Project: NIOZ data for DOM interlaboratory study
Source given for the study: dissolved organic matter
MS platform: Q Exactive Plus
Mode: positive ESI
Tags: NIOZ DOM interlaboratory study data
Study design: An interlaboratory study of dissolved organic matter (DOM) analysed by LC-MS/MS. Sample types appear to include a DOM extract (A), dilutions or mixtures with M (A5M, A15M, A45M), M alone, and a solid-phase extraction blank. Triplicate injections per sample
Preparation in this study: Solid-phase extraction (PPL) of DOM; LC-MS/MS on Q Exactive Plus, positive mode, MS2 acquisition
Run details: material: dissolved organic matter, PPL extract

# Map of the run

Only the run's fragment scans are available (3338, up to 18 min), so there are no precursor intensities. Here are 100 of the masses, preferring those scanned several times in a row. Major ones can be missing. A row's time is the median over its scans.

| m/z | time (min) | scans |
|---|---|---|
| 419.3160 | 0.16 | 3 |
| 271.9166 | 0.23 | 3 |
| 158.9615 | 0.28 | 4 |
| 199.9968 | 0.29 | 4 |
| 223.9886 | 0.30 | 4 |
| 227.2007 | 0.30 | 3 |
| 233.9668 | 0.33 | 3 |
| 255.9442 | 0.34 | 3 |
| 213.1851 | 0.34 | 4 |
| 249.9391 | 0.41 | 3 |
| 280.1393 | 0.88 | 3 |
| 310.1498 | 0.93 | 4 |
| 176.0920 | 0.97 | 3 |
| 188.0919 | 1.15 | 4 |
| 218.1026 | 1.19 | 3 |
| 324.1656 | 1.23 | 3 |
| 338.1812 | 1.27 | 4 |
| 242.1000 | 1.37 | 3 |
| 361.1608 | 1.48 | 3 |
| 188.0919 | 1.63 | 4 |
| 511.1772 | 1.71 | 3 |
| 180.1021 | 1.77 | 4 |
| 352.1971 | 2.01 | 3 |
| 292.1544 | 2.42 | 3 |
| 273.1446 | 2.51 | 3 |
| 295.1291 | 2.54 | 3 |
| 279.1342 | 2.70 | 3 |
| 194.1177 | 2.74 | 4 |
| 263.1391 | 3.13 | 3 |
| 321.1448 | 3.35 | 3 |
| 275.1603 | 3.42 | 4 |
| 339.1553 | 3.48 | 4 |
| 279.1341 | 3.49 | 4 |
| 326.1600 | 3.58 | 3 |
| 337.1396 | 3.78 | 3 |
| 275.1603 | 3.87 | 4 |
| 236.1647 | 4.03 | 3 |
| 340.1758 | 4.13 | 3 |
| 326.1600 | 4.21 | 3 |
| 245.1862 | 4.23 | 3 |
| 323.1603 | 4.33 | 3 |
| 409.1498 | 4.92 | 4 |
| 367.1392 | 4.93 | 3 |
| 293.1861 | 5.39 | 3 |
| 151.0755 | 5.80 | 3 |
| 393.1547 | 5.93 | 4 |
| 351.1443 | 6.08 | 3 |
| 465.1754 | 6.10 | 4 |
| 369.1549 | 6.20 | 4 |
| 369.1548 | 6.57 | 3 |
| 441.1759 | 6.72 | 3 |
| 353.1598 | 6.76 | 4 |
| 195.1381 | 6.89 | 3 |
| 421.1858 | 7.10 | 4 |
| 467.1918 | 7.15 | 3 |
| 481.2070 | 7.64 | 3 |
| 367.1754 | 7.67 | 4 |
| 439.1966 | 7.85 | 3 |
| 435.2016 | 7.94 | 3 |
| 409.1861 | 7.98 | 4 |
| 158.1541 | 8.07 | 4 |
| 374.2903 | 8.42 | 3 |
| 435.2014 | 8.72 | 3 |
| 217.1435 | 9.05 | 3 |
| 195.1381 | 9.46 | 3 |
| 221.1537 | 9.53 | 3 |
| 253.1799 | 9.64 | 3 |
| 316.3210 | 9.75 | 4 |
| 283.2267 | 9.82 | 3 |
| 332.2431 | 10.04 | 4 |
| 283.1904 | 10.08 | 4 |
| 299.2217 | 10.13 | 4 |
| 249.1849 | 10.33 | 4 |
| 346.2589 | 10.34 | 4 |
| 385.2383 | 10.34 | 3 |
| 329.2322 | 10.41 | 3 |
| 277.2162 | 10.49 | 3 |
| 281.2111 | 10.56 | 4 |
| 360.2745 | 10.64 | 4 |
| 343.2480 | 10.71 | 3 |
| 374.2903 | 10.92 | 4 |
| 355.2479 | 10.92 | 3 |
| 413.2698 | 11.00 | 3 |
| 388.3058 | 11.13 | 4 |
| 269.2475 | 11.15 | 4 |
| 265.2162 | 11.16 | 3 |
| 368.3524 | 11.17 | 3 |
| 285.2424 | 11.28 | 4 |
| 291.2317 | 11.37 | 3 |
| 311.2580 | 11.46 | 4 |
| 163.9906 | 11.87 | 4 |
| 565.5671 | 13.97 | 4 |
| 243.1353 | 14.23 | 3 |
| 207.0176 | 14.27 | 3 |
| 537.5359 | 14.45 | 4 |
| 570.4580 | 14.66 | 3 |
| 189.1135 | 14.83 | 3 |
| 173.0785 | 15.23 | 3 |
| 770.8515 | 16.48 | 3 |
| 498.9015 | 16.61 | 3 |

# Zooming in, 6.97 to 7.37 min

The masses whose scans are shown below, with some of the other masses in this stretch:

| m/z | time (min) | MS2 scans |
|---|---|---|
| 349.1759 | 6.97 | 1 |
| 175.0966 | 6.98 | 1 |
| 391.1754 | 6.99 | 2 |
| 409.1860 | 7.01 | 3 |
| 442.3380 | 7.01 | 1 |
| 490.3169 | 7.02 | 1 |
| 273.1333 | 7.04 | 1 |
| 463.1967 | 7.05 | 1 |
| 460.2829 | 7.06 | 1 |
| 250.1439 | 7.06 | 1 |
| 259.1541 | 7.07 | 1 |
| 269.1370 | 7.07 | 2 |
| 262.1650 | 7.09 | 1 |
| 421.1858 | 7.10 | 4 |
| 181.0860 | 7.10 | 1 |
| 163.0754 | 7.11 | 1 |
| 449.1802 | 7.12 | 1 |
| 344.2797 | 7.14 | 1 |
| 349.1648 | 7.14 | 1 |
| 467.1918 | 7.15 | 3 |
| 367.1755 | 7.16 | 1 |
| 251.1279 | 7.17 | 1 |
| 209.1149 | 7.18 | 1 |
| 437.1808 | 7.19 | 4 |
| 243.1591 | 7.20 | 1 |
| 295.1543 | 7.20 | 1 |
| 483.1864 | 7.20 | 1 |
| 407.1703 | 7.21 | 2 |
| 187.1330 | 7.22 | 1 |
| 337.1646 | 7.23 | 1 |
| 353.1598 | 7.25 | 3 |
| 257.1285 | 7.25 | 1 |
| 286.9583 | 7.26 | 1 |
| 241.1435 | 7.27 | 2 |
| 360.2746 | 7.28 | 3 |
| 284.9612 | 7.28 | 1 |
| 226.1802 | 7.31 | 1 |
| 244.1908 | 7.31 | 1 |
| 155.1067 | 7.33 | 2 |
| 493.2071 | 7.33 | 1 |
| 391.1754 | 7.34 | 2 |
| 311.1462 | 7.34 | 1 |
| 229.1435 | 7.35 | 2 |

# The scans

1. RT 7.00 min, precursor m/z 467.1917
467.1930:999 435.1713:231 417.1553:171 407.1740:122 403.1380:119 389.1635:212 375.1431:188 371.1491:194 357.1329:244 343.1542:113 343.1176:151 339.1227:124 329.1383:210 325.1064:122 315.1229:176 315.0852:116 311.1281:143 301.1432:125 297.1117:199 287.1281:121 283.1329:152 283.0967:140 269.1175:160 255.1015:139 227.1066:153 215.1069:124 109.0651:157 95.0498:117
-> Tentative composition C23H31O10+.

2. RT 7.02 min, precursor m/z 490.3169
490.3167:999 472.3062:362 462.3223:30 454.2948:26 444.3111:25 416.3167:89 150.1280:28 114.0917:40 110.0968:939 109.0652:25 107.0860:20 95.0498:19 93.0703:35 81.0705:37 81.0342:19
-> The ion is C28H44NO6+.
Fragment ions: 110.0968 = C7H12N+ | 114.0917 = C6H12NO+ | 416.3167 = C26H42NO3+ loss of C2H2O3 | 472.3062 = C28H42NO5+ loss of H2O | 490.3167 = C28H44NO6+ precursor

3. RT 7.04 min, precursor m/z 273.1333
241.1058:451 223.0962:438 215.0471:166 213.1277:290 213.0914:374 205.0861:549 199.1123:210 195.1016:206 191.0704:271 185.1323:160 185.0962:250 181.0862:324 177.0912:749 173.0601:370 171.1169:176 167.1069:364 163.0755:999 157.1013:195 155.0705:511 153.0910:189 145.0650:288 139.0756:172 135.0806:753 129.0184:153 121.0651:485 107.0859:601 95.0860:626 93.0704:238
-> Likely formula C13H20O6 ([M+H]+, ion C13H21O6+).
Fragment ions: 93.0704 = C7H9+ | 95.0860 = C7H11+ | 107.0859 = C8H11+ | 121.0651 = C8H9O+ | 129.0184 = C5H5O4+ | 135.0806 = C9H11O+ | 139.0756 = C8H11O2+ | 145.0650 = C10H9O+ | 153.0910 = C9H13O2+ | 155.0705 = C8H11O3+ | 157.1013 = C12H13+ | 163.0755 = C10H11O2+ | 167.1069 = C10H15O2+ | 173.0601 = C11H9O2+ | 177.0912 = C11H13O2+ | 181.0862 = C10H13O3+ loss of C3H8O3 | 191.0704 = C11H11O3+ | 195.1016 = C11H15O3+ loss of C2H6O3 | 205.0861 = C12H13O3+

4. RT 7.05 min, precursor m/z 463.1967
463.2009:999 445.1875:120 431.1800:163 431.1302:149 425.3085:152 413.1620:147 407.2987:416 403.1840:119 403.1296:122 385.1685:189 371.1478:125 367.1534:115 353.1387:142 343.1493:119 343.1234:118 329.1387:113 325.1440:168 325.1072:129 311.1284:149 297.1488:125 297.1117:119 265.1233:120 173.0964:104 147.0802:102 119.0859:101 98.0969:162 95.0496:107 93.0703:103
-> Mass differences fit H2O to 445.1875. Small ions: 119.0859 C9H11+, 98.0969 C6H12N+, 95.0496 C6H7O+, 93.0703 C7H9+. Formula: undetermined. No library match.

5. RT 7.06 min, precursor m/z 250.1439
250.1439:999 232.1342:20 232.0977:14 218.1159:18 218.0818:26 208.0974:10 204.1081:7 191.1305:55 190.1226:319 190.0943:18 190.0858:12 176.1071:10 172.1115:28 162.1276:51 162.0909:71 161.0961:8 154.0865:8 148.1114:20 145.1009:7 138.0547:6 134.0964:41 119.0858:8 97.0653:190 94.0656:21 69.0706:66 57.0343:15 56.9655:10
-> The ion is C14H20NO3+.
Fragment ions: 57.0343 = C3H5O+ | 69.0706 = C5H9+ | 94.0656 = C6H8N+ | 97.0653 = C6H9O+ | 134.0964 = C9H12N+ | 162.0909 = C10H12NO+ loss of C4H8O2 | 162.1276 = C11H16N+ loss of C3H4O3 | 190.1226 = C12H16NO+ loss of C2H4O2 | 191.1305 = C12H17NO+• | 232.1342 = C14H18NO2+ loss of H2O | 250.1439 = C14H20NO3+ precursor

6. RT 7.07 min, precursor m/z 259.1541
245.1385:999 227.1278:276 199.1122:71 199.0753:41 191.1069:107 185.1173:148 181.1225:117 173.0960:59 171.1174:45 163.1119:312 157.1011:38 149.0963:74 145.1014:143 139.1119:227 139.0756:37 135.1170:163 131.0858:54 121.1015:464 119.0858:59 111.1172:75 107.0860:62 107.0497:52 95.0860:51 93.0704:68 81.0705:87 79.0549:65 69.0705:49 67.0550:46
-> Likely formula C13H22O5 ([M+H]+, ion C13H23O5+).
Fragment ions: 67.0550 = C5H7+ | 69.0705 = C5H9+ | 79.0549 = C6H7+ | 81.0705 = C6H9+ | 93.0704 = C7H9+ | 95.0860 = C7H11+ | 107.0497 = C7H7O+ | 107.0860 = C8H11+ | 111.1172 = C8H15+ | 119.0858 = C9H11+ | 121.1015 = C9H13+ | 131.0858 = C10H11+ | 135.1170 = C10H15+ | 139.1119 = C9H15O+ | 145.1014 = C11H13+ | 149.0963 = C10H13O+ | 163.1119 = C11H15O+ | 173.0960 = C12H13O+ | 181.1225 = C11H17O2+ loss of C2H6O3 | 185.1173 = C10H17O3+ loss of C3H6O2 | 191.1069 = C12H15O2+ | 227.1278 = C12H19O4+ loss of CH4O | 245.1385 = C12H21O5+ loss of CH2

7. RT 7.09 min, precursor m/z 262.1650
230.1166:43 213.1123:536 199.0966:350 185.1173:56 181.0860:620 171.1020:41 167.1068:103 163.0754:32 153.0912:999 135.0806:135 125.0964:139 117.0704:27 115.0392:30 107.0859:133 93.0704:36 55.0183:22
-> Likely formula C12H20O5 ([M+NH4]+, ion C12H24NO5+).
Fragment ions: 107.0859 = C8H11+ | 125.0964 = C8H13O+ | 135.0806 = C9H11O+ | 153.0912 = C9H13O2+ | 167.1068 = C10H15O2+ | 171.1020 = C9H15O3+ loss of C3H9NO2 | 181.0860 = C10H13O3+ | 185.1173 = C10H17O3+ loss of C2H7NO2 | 199.0966 = C10H15O4+ | 213.1123 = C11H17O4+
Candidates for C12H20O5 [M+NH4]+, with the chance of each: dimethyl 4-oxodecanedioate, COC(=O)CCCCCC(=O)CCC(=O)OC, p=42% | dimethyl 5-oxodecanedioate, COC(=O)CCCCC(=O)CCCC(=O)OC, p=4% | other, p=54%

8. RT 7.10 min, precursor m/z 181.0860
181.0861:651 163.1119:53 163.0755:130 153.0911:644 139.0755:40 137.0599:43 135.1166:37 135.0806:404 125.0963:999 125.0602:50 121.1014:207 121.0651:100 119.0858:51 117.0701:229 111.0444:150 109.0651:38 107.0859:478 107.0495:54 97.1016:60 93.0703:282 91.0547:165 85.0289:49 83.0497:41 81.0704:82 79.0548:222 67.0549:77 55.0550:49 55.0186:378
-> The ion is C10H13O3+.
Fragment ions: 55.0186 = C3H3O+ | 55.0550 = C4H7+ | 67.0549 = C5H7+ | 79.0548 = C6H7+ | 81.0704 = C6H9+ | 83.0497 = C5H7O+ loss of C5H6O2 | 85.0289 = C4H5O2+ loss of C6H8O | 91.0547 = C7H7+ loss of C3H6O3 | 93.0703 = C7H9+ loss of C3H4O3 | 97.1016 = C7H13+ loss of C3O3 | 107.0495 = C7H7O+ loss of C3H6O2 | 107.0859 = C8H11+ loss of C2H2O3 | 111.0444 = C6H7O2+ loss of C4H6O | 117.0701 = C9H9+ loss of CH2O2 + H2O | 119.0858 = C9H11+ loss of CH2O3 | 121.0651 = C8H9O+ loss of C2H4O2 | 125.0602 = C7H9O2+ loss of C3H4O | 125.0963 = C8H13O+ loss of C2O2 | 135.0806 = C9H11O+ loss of CH2O2 | 137.0599 = C8H9O2+ loss of C2H4O | 153.0911 = C9H13O2+ loss of CO | 163.0755 = C10H11O2+ loss of H2O | 181.0861 = C10H13O3+ precursor

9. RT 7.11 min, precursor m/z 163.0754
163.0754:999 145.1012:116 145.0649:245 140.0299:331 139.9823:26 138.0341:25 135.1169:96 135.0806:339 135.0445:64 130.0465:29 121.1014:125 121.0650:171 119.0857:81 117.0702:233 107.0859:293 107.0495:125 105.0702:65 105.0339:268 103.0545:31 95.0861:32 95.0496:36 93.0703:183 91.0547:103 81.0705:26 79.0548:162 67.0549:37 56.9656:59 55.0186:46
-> The ion is C10H11O2+.
Fragment ions: 55.0186 = C3H3O+ | 67.0549 = C5H7+ loss of C5H4O2 | 79.0548 = C6H7+ loss of C4H4O2 | 81.0705 = C6H9+ loss of C4H2O2 | 91.0547 = C7H7+ loss of C3H4O2 | 93.0703 = C7H9+ loss of C3H2O2 | 95.0496 = C6H7O+ loss of C4H4O | 103.0545 = C8H7+ loss of C2H4O2 | 105.0339 = C7H5O+ loss of C3H6O | 105.0702 = C8H9+ loss of C2H2O2 | 107.0495 = C7H7O+ loss of C3H4O | 107.0859 = C8H11+ loss of C2O2 | 117.0702 = C9H9+ loss of CH2O2 | 119.0857 = C9H11+ loss of CO2 | 121.0650 = C8H9O+ loss of C2H2O | 135.0445 = C8H7O2+ loss of C2H4 | 135.0806 = C9H11O+ loss of CO | 145.0649 = C10H9O+ loss of H2O | 163.0754 = C10H11O2+ precursor

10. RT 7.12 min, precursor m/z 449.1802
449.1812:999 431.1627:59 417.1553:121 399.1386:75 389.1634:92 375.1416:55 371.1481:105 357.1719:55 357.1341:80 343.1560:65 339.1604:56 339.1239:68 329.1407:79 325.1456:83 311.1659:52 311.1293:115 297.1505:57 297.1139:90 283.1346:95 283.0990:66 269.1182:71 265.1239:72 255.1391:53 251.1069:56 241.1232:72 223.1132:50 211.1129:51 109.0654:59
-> Likely metal adduct ion.

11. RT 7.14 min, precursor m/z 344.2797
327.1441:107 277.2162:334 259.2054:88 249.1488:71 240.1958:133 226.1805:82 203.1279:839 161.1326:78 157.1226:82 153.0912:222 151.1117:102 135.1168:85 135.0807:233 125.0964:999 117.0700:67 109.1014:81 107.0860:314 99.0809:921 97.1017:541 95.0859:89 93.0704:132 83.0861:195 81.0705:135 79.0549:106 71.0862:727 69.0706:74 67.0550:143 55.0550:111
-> The ion is C19H38NO4+. Class: Fatty Acyls.
Fragment ions: 55.0550 = C4H7+ | 67.0550 = C5H7+ | 69.0706 = C5H9+ | 71.0862 = C5H11+ | 79.0549 = C6H7+ | 81.0705 = C6H9+ | 83.0861 = C6H11+ | 93.0704 = C7H9+ | 95.0859 = C7H11+ | 97.1017 = C7H13+ | 99.0809 = C6H11O+ | 107.0860 = C8H11+ | 109.1014 = C8H13+ | 117.0700 = C9H9+ | 125.0964 = C8H13O+ | 135.0807 = C9H11O+ | 135.1168 = C10H15+ | 151.1117 = C10H15O+ | 153.0912 = C9H13O2+ | 157.1226 = C9H17O2+ | 161.1326 = C12H17+ | 203.1279 = C10H19O4+ | 226.1805 = C13H24NO2+ | 240.1958 = C14H26NO2+ | 277.2162 = C18H29O2+

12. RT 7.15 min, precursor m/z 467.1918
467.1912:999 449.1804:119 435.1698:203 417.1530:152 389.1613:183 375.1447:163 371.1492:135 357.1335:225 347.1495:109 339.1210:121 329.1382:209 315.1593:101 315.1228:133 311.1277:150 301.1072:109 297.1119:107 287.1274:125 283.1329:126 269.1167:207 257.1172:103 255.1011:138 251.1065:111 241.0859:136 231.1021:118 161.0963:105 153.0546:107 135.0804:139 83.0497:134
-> Tentative composition C23H31O10+.
Fragment ions: 83.0497 = C5H7O+ | 135.0804 = C9H11O+ | 153.0546 = C8H9O3+ | 161.0963 = C11H13O+ | 231.1021 = C14H15O3+ | 241.0859 = C15H13O3+ | 251.1065 = C17H15O2+ | 257.1172 = C16H17O3+ | 283.1329 = C18H19O3+ | 301.1072 = C17H17O5+ | 315.1228 = C18H19O5+ | 315.1593 = C19H23O4+ | 347.1495 = C19H23O6+ | 357.1335 = C20H21O6+ | 371.1492 = C21H23O6+ | 375.1447 = C20H23O7+ loss of C3H8O3 | 389.1613 = C21H25O7+ loss of C2H6O3 | 467.1912 = C23H31O10+ precursor

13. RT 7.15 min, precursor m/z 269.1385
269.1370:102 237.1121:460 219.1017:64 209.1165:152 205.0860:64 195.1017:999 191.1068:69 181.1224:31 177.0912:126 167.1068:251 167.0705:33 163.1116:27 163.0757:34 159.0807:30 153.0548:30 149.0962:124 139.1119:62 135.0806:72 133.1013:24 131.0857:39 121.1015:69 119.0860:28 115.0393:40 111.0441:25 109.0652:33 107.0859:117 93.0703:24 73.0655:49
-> Likely formula C14H20O5 ([M+H]+, ion C14H21O5+).
Fragment ions: 73.0655 = C4H9O+ | 107.0859 = C8H11+ | 115.0393 = C5H7O3+ | 121.1015 = C9H13+ | 135.0806 = C9H11O+ | 139.1119 = C9H15O+ | 149.0962 = C10H13O+ | 167.1068 = C10H15O2+ | 177.0912 = C11H13O2+ loss of C3H8O3 | 191.1068 = C12H15O2+ loss of C2H6O3 | 195.1017 = C11H15O3+ loss of C3H6O2 | 205.0860 = C12H13O3+ | 219.1017 = C13H15O3+ | 237.1121 = C13H17O4+ loss of CH4O | 269.1370 = C14H21O5+ precursor

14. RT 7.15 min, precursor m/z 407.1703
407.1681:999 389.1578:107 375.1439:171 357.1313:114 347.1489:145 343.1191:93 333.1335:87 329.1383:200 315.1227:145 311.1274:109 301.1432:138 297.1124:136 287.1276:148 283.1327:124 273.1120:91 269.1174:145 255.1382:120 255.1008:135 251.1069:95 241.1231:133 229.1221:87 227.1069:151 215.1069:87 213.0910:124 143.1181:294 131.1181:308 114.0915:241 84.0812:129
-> Mass differences fit C6H12O6 to 227.1069. Small ions: 143.1181 C7H15N2O+, 131.1181 C6H15N2O+, 114.0915 C6H12NO+, 84.0812 C5H10N+. Often a marker: 84.0812 (lysine or pipecolate immonium); isomers are possible. Formula: undetermined. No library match.

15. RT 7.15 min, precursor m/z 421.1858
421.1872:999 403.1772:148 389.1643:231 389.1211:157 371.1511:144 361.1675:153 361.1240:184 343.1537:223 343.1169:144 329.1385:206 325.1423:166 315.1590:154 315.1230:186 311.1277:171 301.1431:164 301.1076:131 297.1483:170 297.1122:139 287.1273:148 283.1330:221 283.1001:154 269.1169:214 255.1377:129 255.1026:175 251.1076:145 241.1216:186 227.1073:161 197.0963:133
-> Likely formula C22H28O8 ([M+H]+, ion C22H29O8+).

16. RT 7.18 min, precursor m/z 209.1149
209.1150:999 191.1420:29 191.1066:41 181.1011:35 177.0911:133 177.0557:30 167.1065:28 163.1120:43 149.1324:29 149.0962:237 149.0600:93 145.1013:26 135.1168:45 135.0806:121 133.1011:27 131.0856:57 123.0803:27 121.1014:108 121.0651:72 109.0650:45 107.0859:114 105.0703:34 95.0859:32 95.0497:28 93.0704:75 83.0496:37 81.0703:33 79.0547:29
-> Likely formula C10H18O3 ([M+Na]+, ion C10H18NaO3+).
Fragment ions: 79.0547 = C6H7+ | 81.0703 = C6H9+ | 83.0496 = C5H7O+ | 93.0704 = C7H9+ | 95.0497 = C6H7O+ | 95.0859 = C7H11+ | 105.0703 = C8H9+ | 107.0859 = C8H11+ | 109.0650 = C7H9O+ | 121.0651 = C8H9O+ | 121.1014 = C9H13+ | 123.0803 = C8H11O+ | 131.0856 = C10H11+ | 133.1011 = C10H13+ | 135.0806 = C9H11O+ | 135.1168 = C10H15+ | 149.0962 = C10H13O+ | 167.1065 = C10H15O2+ | 209.1150 = C10H18NaO3+ precursor

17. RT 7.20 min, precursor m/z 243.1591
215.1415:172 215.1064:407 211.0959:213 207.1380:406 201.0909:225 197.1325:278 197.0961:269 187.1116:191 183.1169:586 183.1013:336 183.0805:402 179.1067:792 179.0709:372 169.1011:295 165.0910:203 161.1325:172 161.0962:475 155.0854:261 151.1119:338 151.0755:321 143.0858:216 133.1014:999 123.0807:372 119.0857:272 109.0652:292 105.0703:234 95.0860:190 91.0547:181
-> Likely formula C13H22O4 ([M+H]+, ion C13H23O4+).
Fragment ions: 91.0547 = C7H7+ | 95.0860 = C7H11+ | 105.0703 = C8H9+ | 109.0652 = C7H9O+ | 119.0857 = C9H11+ | 123.0807 = C8H11O+ | 133.1014 = C10H13+ | 143.0858 = C11H11+ | 151.1119 = C10H15O+ loss of C3H8O3 | 155.0854 = C12H11+ | 161.0962 = C11H13O+ | 161.1325 = C12H17+ | 165.0910 = C10H13O2+ | 179.1067 = C11H15O2+ | 183.1013 = C10H15O3+ loss of C3H8O | 207.1380 = C13H19O2+ loss of 2 H2O

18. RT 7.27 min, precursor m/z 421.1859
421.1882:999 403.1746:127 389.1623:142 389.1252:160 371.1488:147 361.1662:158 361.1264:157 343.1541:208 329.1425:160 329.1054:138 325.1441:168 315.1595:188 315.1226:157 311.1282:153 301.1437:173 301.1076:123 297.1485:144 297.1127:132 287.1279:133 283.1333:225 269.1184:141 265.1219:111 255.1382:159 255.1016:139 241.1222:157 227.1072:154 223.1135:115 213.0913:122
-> Likely formula C22H28O8 ([M+H]+, ion C22H29O8+).
Fragment ions: 213.0913 = C14H13O2+ | 227.1072 = C15H15O2+ | 241.1222 = C16H17O2+ | 255.1016 = C16H15O3+ | 255.1382 = C17H19O2+ | 269.1184 = C17H17O3+ | 283.1333 = C18H19O3+ | 287.1279 = C17H19O4+ | 297.1485 = C19H21O3+ | 301.1076 = C17H17O5+ | 301.1437 = C18H21O4+ | 311.1282 = C19H19O4+ | 315.1595 = C19H23O4+ | 325.1441 = C20H21O4+ | 343.1541 = C20H23O5+ loss of C2H6O3 | 361.1662 = C20H25O6+ loss of C2H4O2 | 421.1882 = C22H29O8+ precursor

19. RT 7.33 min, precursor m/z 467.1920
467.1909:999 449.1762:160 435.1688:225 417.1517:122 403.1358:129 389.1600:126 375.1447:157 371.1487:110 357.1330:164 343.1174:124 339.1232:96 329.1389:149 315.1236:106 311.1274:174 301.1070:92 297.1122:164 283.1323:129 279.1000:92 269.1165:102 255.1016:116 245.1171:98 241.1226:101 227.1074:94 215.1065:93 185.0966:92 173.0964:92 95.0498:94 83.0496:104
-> Tentative composition C23H31O10+.
Fragment ions: 83.0496 = C5H7O+ | 95.0498 = C6H7O+ | 173.0964 = C12H13O+ | 185.0966 = C13H13O+ | 215.1065 = C14H15O2+ | 227.1074 = C15H15O2+ | 241.1226 = C16H17O2+ | 245.1171 = C15H17O3+ | 255.1016 = C16H15O3+ | 301.1070 = C17H17O5+ | 315.1236 = C18H19O5+ | 329.1389 = C19H21O5+ | 339.1232 = C20H19O5+ | 375.1447 = C20H23O7+ loss of C3H8O3 | 389.1600 = C21H25O7+ loss of C2H6O3 | 467.1909 = C23H31O10+ precursor

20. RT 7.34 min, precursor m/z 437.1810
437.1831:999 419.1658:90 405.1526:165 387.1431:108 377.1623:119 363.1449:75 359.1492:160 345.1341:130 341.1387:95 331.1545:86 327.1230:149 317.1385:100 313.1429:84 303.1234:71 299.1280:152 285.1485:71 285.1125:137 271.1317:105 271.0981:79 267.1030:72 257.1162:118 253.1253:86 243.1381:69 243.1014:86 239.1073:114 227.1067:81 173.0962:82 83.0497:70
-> The ion is C22H29O9+.
Fragment ions: 83.0497 = C5H7O+ | 173.0962 = C12H13O+ | 227.1067 = C15H15O2+ | 239.1073 = C16H15O2+ | 243.1014 = C15H15O3+ | 243.1381 = C16H19O2+ | 271.0981 = C16H15O4+ | 285.1125 = C17H17O4+ | 285.1485 = C18H21O3+ | 299.1280 = C18H19O4+ | 303.1234 = C17H19O5+ | 317.1385 = C18H21O5+ | 327.1230 = C19H19O5+ | 331.1545 = C19H23O5+ | 341.1387 = C20H21O5+ | 345.1341 = C19H21O6+ loss of C3H8O3 | 359.1492 = C20H23O6+ loss of C2H6O3 | 363.1449 = C19H23O7+ loss of C3H6O2 | 437.1831 = C22H29O9+ precursor

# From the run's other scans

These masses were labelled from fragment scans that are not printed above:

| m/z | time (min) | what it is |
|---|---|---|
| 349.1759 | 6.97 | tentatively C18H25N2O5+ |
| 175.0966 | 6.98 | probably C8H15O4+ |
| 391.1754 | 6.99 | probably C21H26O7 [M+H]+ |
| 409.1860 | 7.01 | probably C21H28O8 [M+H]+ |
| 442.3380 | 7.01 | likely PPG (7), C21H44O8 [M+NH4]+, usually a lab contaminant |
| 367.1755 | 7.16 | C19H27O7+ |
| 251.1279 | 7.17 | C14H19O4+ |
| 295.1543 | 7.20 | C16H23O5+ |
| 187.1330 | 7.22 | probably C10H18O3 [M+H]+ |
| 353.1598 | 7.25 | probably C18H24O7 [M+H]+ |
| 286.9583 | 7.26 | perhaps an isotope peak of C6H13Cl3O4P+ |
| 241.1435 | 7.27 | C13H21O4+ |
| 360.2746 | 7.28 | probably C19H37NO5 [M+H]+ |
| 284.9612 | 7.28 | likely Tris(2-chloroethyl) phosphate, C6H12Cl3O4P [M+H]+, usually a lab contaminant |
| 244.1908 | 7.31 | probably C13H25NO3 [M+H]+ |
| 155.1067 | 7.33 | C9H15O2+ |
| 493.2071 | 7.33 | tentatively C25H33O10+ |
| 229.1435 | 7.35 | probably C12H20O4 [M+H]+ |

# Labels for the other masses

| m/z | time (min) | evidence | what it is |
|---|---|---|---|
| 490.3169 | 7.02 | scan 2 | C28H44NO6+ |
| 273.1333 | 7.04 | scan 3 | probably C13H20O6 [M+H]+ |
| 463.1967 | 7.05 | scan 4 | not assigned |
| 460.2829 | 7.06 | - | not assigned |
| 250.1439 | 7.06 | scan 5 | C14H20NO3+ |
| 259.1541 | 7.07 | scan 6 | probably C13H22O5 [M+H]+ |
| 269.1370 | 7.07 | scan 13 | probably C14H20O5 [M+H]+ |
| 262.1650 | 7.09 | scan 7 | probably C12H20O5 [M+NH4]+ |
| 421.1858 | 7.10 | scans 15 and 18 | probably C22H28O8 [M+H]+ |
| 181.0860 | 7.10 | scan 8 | C10H13O3+ |
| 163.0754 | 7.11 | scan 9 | C10H11O2+ |
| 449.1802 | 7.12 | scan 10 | probably a metal adduct ion |
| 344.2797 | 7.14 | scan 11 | C19H38NO4+ |
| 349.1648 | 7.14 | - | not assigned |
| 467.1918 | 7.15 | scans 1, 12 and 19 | tentatively C23H31O10+ |
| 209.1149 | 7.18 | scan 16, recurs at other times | probably C10H18O3 [M+Na]+ (perhaps background, or a peak's tail) |
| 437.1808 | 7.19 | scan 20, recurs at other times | C22H29O9+ (perhaps background, or a peak's tail) |
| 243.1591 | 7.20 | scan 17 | probably C13H22O4 [M+H]+ |
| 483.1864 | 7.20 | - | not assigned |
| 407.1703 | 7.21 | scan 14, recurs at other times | not assigned (perhaps background, or a peak's tail) |
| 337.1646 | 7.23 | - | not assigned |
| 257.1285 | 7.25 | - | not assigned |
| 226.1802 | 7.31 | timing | probably [M+H-H2O]+ of the molecule that gives 244.1908 (C13H25NO3) |
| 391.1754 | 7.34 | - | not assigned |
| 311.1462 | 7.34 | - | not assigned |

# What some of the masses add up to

- At 7.31 min, 2 masses probably come from one molecule, C13H25NO3: 244.1908 [M+H]+ and 226.1802 [M+H-H2O]+.